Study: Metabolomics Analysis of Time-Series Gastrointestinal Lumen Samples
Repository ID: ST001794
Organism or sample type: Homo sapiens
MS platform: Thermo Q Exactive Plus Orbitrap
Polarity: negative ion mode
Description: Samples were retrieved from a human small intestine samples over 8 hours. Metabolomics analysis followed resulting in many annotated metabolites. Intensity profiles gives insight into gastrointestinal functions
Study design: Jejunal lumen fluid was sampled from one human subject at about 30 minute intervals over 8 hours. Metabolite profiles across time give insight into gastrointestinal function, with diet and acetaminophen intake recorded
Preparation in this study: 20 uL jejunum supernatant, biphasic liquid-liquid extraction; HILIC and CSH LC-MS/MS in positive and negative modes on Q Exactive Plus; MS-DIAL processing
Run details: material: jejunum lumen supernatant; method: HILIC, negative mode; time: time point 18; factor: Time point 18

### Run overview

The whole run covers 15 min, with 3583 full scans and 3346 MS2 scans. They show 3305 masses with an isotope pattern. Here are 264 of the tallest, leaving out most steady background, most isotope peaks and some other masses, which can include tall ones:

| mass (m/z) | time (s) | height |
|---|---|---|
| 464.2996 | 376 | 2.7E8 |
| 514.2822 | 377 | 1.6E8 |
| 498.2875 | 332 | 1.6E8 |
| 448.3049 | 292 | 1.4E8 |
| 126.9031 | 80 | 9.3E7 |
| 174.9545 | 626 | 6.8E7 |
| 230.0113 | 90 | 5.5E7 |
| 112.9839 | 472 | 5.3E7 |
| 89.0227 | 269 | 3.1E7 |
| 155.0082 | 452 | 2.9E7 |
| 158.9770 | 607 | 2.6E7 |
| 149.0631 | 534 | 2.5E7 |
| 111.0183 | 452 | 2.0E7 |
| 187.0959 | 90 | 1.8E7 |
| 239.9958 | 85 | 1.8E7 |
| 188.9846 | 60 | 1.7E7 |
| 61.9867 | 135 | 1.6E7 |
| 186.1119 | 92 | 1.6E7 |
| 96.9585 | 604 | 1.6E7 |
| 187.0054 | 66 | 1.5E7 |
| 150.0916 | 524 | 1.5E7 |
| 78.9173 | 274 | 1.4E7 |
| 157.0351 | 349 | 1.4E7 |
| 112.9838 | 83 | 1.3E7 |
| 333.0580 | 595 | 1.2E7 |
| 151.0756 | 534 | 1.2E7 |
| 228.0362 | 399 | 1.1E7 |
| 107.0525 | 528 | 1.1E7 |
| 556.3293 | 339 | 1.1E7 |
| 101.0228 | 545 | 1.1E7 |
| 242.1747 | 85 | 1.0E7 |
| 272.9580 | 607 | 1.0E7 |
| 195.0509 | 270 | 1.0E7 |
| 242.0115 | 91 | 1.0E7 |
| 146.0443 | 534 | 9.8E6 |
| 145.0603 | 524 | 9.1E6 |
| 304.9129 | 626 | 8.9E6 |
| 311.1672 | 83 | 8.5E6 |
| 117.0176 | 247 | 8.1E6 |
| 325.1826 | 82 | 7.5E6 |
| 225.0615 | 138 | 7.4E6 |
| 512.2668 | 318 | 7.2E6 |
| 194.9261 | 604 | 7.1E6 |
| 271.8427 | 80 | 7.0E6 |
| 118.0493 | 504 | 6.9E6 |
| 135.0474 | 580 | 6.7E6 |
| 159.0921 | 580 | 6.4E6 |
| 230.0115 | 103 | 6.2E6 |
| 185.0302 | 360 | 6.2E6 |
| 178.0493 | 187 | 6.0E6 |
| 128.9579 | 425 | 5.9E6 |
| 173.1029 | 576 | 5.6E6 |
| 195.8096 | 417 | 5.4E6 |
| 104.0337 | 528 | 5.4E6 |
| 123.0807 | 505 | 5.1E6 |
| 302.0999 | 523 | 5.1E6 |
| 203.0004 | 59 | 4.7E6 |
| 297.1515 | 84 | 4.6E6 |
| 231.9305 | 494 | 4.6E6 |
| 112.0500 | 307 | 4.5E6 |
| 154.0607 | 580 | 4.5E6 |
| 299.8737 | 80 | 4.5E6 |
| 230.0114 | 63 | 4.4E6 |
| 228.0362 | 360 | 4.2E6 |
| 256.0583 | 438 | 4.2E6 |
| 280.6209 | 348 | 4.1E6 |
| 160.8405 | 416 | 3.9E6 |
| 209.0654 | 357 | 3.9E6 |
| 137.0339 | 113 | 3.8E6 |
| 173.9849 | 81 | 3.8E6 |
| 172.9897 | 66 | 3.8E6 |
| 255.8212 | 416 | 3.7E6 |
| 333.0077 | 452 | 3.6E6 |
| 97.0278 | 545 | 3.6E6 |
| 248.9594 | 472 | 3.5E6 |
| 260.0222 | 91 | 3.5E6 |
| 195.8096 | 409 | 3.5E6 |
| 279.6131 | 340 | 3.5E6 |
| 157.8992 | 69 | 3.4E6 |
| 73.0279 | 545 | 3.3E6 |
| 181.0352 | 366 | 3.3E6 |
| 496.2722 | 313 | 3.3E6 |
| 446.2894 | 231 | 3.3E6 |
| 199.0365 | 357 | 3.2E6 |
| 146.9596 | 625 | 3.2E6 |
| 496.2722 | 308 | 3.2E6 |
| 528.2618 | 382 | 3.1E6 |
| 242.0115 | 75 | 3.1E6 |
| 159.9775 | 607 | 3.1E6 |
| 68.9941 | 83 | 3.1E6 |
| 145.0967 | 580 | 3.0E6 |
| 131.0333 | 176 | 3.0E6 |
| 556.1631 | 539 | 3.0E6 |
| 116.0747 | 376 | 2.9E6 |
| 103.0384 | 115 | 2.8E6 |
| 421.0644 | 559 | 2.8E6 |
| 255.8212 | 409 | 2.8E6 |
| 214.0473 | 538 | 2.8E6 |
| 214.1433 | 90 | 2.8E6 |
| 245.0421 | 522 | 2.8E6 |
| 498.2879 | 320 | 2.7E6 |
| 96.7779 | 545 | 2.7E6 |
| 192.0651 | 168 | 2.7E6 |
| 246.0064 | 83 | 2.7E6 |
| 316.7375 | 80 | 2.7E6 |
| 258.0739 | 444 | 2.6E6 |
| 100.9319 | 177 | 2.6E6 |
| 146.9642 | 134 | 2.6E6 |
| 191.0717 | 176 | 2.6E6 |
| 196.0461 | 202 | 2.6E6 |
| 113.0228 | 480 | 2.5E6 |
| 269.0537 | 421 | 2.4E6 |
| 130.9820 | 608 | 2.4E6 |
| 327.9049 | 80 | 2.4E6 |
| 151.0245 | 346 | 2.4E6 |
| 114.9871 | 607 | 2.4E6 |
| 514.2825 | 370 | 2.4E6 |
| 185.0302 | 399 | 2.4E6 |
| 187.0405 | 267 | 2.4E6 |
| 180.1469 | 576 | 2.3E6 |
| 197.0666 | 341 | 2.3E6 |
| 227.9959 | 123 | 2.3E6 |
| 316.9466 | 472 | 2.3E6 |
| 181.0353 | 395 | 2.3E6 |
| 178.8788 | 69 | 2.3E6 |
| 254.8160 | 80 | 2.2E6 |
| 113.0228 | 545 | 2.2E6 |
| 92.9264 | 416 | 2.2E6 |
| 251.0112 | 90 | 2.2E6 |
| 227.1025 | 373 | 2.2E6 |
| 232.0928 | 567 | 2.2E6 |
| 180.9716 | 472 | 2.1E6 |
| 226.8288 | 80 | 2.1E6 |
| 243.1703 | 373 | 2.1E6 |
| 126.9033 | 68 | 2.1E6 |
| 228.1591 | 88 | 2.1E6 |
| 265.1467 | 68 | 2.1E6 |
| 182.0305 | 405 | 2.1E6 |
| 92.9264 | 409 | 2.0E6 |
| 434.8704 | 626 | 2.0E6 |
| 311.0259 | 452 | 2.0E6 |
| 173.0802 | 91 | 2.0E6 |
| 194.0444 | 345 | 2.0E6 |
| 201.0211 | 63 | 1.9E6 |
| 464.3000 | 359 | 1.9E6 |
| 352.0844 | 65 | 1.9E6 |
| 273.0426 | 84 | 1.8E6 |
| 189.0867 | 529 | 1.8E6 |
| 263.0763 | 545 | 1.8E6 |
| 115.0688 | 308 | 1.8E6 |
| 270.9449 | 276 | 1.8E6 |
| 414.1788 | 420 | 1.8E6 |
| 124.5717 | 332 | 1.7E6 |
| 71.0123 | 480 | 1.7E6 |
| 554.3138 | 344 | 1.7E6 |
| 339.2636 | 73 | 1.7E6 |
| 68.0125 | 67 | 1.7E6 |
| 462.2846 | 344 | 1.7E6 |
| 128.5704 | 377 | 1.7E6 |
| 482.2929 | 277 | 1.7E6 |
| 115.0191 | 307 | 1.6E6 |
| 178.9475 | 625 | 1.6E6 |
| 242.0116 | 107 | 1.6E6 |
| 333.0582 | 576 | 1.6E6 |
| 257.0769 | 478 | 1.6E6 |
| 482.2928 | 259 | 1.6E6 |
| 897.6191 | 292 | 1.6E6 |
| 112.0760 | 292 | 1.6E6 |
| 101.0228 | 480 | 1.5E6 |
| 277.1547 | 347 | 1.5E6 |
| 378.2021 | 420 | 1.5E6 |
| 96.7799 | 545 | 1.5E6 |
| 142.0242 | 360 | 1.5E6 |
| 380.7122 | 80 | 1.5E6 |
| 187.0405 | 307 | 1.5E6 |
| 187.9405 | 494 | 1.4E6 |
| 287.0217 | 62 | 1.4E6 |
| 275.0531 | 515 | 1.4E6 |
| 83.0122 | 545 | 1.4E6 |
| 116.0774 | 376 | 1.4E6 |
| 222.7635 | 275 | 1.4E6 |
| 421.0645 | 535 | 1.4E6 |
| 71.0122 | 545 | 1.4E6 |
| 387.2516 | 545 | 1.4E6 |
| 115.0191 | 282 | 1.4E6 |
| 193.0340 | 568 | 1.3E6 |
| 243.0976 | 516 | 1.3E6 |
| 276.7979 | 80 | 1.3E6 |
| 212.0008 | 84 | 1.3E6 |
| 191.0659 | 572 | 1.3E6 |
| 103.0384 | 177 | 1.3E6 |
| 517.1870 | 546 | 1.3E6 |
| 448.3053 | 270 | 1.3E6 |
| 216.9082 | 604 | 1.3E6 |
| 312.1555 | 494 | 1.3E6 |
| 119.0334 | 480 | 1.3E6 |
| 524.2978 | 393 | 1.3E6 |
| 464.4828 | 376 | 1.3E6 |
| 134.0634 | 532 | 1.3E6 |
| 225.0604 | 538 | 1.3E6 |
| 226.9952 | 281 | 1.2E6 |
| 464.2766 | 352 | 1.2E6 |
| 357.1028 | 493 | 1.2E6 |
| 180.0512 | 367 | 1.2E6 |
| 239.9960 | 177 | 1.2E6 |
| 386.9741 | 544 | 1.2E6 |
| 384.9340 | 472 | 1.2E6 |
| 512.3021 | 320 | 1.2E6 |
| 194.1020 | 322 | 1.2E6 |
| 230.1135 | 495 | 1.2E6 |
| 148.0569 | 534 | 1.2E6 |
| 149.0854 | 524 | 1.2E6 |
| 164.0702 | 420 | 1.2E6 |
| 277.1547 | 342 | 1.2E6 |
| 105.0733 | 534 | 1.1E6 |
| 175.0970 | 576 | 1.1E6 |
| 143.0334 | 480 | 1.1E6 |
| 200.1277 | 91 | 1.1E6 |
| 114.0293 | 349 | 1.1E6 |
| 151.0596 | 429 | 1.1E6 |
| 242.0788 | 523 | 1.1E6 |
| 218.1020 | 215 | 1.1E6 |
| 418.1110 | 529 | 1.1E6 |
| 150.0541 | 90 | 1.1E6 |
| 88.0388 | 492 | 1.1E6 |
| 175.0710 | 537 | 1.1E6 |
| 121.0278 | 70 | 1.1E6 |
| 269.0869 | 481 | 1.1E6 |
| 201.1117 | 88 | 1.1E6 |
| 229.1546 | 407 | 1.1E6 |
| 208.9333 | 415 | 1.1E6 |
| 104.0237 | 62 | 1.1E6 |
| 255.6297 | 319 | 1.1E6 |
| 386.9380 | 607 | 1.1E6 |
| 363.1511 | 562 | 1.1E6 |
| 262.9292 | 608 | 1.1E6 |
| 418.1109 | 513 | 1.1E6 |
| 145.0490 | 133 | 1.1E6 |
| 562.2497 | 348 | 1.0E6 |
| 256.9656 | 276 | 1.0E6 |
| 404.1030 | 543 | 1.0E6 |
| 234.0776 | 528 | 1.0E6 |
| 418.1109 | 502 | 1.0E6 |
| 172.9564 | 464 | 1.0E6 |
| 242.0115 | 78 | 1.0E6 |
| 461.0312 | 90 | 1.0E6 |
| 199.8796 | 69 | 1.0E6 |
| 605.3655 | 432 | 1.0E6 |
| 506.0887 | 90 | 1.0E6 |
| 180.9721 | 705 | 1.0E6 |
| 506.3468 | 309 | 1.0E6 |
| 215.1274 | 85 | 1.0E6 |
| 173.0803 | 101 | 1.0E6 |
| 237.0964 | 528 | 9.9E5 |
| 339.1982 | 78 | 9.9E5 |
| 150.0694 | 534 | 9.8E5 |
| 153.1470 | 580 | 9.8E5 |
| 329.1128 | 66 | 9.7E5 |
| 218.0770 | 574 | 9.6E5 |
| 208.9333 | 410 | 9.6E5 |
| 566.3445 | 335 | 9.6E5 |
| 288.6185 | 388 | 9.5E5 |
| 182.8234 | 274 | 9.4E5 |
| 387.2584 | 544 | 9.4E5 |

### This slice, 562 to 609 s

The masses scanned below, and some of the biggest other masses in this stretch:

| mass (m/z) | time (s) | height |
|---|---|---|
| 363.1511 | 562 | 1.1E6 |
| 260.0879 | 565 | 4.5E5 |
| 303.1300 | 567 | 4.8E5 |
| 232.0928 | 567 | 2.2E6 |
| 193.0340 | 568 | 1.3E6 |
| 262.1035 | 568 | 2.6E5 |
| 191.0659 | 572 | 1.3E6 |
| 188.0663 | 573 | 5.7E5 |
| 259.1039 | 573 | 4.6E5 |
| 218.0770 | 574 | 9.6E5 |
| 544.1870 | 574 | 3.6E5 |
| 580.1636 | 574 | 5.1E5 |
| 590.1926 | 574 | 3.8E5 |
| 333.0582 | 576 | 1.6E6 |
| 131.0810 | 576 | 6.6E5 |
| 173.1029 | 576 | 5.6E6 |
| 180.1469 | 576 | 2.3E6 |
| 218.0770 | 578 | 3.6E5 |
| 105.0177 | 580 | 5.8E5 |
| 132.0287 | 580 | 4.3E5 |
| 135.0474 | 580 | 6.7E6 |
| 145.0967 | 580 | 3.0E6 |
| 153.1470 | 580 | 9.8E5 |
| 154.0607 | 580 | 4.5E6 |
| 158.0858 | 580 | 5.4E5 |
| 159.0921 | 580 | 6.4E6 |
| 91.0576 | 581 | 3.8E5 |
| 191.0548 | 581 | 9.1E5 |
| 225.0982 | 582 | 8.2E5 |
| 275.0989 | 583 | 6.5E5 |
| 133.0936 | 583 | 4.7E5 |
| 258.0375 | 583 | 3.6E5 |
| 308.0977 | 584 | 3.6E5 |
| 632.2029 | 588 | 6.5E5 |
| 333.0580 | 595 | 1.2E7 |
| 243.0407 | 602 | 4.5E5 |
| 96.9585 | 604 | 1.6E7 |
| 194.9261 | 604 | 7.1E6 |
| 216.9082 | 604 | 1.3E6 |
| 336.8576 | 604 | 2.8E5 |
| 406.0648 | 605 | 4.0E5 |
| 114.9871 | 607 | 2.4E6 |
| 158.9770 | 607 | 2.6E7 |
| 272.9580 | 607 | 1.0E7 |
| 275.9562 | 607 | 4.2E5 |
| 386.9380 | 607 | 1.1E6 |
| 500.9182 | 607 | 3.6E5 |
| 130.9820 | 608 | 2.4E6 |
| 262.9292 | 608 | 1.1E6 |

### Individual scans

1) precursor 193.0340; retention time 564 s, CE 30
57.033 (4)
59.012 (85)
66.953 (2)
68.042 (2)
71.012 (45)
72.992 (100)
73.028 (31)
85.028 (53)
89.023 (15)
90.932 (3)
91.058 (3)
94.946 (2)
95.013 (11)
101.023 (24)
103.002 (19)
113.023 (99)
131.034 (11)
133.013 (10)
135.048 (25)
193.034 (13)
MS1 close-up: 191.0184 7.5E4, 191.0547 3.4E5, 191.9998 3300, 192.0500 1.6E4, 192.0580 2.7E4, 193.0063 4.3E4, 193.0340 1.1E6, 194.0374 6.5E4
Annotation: Ion formula C6H9O7-; adduct and structure open. Estimated probability 1.00. Class: Organooxygen compounds.

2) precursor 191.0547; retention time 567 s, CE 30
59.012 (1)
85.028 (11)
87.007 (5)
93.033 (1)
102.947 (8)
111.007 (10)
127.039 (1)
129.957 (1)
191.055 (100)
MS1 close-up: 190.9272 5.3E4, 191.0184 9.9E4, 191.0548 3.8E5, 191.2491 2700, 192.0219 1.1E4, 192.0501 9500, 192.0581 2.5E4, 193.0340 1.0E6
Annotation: Ion formula C7H11O6-; adduct and structure open. Estimated probability 1.00. Class: Organooxygen compounds. May be an in-source fragment.

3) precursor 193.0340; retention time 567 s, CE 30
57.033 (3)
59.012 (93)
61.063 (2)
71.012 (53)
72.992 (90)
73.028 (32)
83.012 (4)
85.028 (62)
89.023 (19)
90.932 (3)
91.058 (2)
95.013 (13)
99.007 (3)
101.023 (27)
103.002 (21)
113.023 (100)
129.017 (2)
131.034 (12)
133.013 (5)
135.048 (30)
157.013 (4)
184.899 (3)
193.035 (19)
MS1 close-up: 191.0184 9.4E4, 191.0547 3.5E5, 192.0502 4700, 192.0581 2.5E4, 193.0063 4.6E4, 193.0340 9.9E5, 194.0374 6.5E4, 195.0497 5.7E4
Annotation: Ion formula C6H9O7-; adduct and structure open. Estimated probability 1.00. Class: Organooxygen compounds.

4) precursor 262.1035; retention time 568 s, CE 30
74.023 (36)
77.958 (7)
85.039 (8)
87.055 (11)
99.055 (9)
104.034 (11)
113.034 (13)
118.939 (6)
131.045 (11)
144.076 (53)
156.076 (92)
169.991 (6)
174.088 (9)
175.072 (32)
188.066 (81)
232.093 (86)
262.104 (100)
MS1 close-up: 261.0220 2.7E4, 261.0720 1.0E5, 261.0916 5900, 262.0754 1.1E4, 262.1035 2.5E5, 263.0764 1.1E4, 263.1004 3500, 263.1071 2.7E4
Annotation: Losses from the precursor: CH2O to 232.093. Fragments with one fitting formula: 144.076 C5H10N3O2-, 113.034 C4H5N2O2-, 104.034 C3H6NO3-, 87.055 C3H7N2O-, 74.023 C2H4NO2-. Often a marker: 74.023 (glycinate); isomers are possible.

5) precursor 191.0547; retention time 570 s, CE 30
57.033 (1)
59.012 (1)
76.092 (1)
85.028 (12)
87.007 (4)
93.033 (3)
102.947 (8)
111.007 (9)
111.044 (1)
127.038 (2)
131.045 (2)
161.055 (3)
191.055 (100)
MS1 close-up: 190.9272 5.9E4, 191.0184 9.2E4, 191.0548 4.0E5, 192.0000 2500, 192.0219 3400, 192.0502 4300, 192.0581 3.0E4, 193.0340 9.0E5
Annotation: Ion formula C7H11O6-; adduct and structure open. Estimated probability 1.00. Class: Organooxygen compounds. May be an in-source fragment.

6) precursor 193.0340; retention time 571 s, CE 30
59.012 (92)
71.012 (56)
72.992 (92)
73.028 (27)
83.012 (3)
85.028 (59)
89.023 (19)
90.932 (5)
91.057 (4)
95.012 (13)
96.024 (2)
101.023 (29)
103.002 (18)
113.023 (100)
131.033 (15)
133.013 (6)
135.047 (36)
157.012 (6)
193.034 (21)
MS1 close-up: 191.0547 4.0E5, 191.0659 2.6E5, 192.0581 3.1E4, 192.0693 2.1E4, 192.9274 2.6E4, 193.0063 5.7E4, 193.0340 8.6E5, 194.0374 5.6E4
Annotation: Ion formula C6H9O7-; adduct and structure open. Estimated probability 1.00. Class: Organooxygen compounds.

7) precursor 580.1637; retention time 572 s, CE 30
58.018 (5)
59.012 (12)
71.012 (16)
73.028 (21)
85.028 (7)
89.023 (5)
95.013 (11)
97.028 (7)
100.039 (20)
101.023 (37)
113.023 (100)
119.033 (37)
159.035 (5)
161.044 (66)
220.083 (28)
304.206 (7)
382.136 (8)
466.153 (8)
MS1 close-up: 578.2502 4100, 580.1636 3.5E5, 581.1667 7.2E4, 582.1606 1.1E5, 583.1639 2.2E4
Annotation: Likely formula C20H35NO16 ([M+Cl]-, ion C20H35ClNO16-). Estimated probability 0.73.
Possible structures for C20H35NO16 [M+Cl]- (probability):
0.13 alpha-Man-(1->3)-Man-(1->4)-GlcNAc, CC(=O)NC1C(O)OC(CO)C(OC2OC(CO)C(O)C(OC3OC(CO)C(O)C(O)C3O)C2O)C1O
0.09 Glycan Lacto-N-triaose, CC(=O)NC1C(OC2C(O)C(CO)OC(OC3C(CO)OC(O)C(O)C3O)C2O)OC(CO)C(O)C1O
0.06 alpha-Gal-(1->3)-Gal-(1->4)-Glc-NHAc, CC(=O)NC1OC(CO)C(OC2OC(CO)C(O)C(OC3OC(CO)C(O)C(O)C3O)C2O)C(O)C1O
0.06 alpha-GalpNAc-(1->3)-Galp-(1->3)-Glcp, CC(=O)NC1C(OC2C(O)C(CO)OC(OC3C(O)C(O)OC(CO)C3O)C2O)OC(CO)C(O)C1O
0.05 beta-GlcpNAc-(1->4)-Galp-(1->3)-Galp, CC(=O)NC1C(OC2C(CO)OC(OC3C(O)C(O)OC(CO)C3O)C(O)C2O)OC(CO)C(O)C1O
0.61 not listed

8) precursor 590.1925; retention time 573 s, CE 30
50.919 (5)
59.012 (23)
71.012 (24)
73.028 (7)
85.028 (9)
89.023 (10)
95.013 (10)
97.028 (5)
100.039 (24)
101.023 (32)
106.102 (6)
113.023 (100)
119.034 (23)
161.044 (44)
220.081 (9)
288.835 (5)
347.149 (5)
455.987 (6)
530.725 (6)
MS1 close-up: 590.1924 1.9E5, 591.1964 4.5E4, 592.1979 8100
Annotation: Appears at about the same time as scan 7, and the two masses fit one molecule, C20H35NO16, as [M+Cl]- there and [M+HCOO]- here. The ion is then C21H36NO18-.

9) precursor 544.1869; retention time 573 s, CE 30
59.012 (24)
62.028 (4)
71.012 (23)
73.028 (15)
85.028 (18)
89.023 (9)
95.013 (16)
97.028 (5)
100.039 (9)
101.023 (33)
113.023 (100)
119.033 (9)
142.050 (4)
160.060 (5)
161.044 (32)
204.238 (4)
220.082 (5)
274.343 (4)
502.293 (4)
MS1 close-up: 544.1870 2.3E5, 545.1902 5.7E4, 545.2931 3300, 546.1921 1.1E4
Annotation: Comes out with scan 7, and together they fit one molecule, C20H35NO16, as [M+Cl]- there and [M-H]- here. [M-H]- of C20H35NO16; a weak lead is Glycan Lacto-N-triaose, CC(=O)NC1C(OC2C(O)C(CO)OC(OC3C(CO)OC(O)C(O)C3O)C2O)OC(CO)C(O)C1O or something close to it. Estimated probability 0.68. Class: Organooxygen compounds.

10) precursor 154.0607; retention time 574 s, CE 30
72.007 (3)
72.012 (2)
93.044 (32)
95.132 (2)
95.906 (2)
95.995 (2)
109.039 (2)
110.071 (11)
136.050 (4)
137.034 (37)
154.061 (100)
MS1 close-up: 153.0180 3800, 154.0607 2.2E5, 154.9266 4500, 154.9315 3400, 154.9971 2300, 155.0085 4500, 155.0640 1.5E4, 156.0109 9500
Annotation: Putatively histidine (C6H9N3O2, [M-H]-): NC(Cc1c[nH]cn1)C(=O)O Regioisomers cannot be ruled out by MS2. Class: Organic acids and derivatives / Carboxylic acids and derivatives.

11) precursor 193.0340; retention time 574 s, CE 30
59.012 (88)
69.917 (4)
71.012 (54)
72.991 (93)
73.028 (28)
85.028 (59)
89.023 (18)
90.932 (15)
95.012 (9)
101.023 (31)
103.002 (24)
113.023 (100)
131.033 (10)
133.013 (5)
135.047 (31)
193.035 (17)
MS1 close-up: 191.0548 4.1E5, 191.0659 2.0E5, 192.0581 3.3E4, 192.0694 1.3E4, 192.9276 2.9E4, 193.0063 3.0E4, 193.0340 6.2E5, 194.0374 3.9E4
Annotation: Ion formula C6H9O7-; adduct and structure open. Estimated probability 1.00. Class: Organooxygen compounds.

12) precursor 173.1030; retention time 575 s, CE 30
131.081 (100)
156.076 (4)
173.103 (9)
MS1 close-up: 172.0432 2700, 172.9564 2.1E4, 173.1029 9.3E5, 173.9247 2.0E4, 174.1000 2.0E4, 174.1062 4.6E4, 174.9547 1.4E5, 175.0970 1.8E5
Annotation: Ion formula C6H13N4O2-; adduct and structure open. Estimated probability 1.00. Class: Carboxylic acids and derivatives.

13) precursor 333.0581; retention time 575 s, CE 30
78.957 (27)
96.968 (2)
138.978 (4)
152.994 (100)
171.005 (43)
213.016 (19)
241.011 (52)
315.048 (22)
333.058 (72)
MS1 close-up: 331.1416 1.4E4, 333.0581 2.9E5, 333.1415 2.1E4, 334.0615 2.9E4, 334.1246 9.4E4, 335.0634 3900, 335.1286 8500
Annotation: Likely formula C9H19O11P ([M-H]-, ion C9H18O11P-). Estimated probability 0.98.
Possible structures for C9H19O11P [M-H]- (probability):
0.49 Glycerylphosphoinositol, O=P(O)(OCC(O)CO)OC1C(O)C(O)C(O)C(O)C1O
0.07 O=P(O)(OCC(O)CO)OC1OC(CO)C(O)C(O)C1O
0.03 O=P(O)(OC(CO)CO)OC1C(O)C(O)C(O)C(O)C1O (in silico)
0.41 not listed

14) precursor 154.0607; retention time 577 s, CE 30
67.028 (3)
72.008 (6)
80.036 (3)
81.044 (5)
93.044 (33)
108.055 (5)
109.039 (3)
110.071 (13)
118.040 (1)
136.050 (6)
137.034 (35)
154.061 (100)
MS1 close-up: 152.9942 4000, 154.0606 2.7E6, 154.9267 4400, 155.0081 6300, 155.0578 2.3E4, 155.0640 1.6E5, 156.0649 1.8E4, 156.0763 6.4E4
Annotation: Level 2: histidine | C6H9N3O2 | [M-H]- | NC(Cc1c[nH]cn1)C(=O)O. Compound class: Carboxylic acids and derivatives.

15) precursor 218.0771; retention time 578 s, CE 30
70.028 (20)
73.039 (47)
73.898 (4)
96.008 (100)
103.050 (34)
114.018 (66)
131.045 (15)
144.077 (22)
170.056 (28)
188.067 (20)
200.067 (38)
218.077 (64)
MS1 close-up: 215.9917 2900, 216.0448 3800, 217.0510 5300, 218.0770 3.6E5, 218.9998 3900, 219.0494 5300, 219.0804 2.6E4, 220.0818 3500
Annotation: Ion formula C7H12N3O5-; adduct and structure open. Estimated probability 1.00. Class: Carboxylic acids and derivatives.

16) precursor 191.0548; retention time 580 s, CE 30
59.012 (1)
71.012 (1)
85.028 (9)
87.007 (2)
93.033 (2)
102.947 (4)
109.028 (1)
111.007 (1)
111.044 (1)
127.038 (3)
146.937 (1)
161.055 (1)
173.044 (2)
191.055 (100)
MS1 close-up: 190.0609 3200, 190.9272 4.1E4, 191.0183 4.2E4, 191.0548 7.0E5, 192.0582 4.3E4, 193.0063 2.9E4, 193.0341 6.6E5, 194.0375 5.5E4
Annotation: Level 2: Quinic acid | C7H12O6 | [M-H]- | O=C(O)C1(O)CC(O)C(O)C(O)C1. Belongs to Organic oxygen compounds / Organooxygen compounds.

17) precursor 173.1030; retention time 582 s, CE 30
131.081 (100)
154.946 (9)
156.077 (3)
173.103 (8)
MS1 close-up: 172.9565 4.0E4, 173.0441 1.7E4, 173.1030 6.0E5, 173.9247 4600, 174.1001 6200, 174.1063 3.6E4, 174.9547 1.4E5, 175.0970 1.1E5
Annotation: Best structure, with high confidence: Arginine, NC(N)=NCCCC(N)C(=O)O (C6H14N4O2, [M-H]-). Estimated probability 0.92. Class: Carboxylic acids and derivatives.
Possible structures for C6H14N4O2 [M-H]- (probability):
0.92 Arginine, NC(N)=NCCCC(N)C(=O)O
0.08 not listed

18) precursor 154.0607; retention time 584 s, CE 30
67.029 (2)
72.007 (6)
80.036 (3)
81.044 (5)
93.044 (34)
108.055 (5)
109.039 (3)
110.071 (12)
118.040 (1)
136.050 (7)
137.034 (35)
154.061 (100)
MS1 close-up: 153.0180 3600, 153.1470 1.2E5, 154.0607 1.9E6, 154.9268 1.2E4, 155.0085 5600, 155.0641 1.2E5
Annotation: [M-H]- of histidine (C6H9N3O2); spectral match. c1nc(CC(N)C(=O)O)c[nH]1. Class: Carboxylic acids and derivatives.

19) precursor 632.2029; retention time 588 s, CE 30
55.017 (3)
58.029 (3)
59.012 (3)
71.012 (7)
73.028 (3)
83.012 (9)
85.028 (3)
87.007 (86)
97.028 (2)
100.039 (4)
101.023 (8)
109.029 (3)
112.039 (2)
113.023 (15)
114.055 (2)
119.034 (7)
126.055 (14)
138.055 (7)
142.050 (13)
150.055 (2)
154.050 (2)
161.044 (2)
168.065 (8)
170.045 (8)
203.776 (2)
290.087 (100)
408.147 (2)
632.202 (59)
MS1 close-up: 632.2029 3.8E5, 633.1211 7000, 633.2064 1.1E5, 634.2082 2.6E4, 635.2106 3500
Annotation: Ion formula C23H38NO19-; adduct and structure open. Estimated probability 1.00. Class: Organooxygen compounds.

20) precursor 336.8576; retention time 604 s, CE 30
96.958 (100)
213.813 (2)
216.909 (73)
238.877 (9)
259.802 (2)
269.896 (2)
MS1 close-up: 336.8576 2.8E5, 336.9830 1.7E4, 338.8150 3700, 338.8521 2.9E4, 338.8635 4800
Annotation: Likely inorganic or metal-containing ion. Estimated probability 0.80.

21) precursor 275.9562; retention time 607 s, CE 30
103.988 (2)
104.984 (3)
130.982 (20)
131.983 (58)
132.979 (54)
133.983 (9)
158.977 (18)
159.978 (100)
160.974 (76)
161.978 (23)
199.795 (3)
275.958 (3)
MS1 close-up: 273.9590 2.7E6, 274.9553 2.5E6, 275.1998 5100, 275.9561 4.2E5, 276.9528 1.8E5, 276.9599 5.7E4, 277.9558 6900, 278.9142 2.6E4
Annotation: Likely inorganic or metal-containing ion. Estimated probability 0.80.

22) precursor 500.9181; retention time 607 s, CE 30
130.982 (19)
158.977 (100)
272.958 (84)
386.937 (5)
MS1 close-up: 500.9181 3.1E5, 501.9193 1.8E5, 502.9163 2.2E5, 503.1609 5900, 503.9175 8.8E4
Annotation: Likely inorganic or metal-containing ion. Estimated probability 0.80.

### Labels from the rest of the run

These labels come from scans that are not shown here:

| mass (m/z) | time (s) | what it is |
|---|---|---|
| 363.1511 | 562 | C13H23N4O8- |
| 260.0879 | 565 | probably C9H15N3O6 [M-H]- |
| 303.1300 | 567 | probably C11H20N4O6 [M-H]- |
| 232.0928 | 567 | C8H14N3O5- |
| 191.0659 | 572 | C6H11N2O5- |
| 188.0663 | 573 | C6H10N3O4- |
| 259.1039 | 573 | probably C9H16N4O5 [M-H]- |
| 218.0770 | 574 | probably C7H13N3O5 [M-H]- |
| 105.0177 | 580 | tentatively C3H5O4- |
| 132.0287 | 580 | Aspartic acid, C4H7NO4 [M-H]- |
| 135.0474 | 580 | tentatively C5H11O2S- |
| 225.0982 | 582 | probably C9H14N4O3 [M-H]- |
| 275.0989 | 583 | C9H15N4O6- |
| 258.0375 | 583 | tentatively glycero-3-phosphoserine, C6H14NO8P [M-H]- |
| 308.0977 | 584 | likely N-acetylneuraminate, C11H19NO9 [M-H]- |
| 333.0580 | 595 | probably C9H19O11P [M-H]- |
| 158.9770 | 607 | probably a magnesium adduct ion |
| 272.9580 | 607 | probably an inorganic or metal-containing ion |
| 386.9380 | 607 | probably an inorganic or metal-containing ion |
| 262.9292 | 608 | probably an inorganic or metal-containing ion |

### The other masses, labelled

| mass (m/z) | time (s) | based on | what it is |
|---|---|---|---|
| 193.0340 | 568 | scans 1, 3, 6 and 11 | C6H9O7- |
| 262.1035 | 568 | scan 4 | unknown |
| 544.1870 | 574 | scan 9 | tentatively Glycan Lacto-N-triaose or an isomer, C20H35NO16 [M-H]- |
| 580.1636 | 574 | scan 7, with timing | probably [M+Cl]- of the molecule that gives 544.1870 (tentatively Glycan Lacto-N-triaose or an isomer) |
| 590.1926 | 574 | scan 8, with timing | probably [M+HCOO]- of the molecule that gives 544.1870 (tentatively Glycan Lacto-N-triaose or an isomer) |
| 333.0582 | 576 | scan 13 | probably C9H19O11P [M-H]- |
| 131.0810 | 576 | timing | probably an in-source fragment of the molecule that gives 173.1029 (Arginine) |
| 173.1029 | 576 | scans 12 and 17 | Arginine, C6H14N4O2 [M-H]- |
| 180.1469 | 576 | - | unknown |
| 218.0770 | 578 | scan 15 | C7H12N3O5- |
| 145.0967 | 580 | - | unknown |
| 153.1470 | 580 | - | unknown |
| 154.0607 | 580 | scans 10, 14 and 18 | putatively histidine, C6H9N3O2 [M-H]- |
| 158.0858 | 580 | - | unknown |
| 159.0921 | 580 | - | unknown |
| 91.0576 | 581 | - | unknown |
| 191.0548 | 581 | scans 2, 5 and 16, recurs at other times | putatively Quinic acid, C7H12O6 [M-H]- (perhaps background, or a peak's tail) |
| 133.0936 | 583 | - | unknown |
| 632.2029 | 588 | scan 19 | C23H38NO19- |
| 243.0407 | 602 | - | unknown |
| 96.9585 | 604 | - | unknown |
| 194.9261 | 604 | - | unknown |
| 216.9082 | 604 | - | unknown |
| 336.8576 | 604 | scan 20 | probably an inorganic or metal-containing ion |
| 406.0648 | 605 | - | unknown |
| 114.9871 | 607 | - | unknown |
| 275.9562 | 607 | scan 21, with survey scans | probably an isotope peak of 272.9580 |
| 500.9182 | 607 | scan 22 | probably an inorganic or metal-containing ion |
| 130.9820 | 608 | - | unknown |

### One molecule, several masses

- At 574 s, 3 masses probably come from one molecule, tentatively Glycan Lacto-N-triaose or an isomer (C20H35NO16): 544.1870 [M-H]-, 590.1926 [M+HCOO]- and 580.1636 [M+Cl]-.
- At 576 s, 2 masses probably come from one molecule, Arginine (C6H14N4O2): 173.1029 [M-H]- and 131.0810 fragment.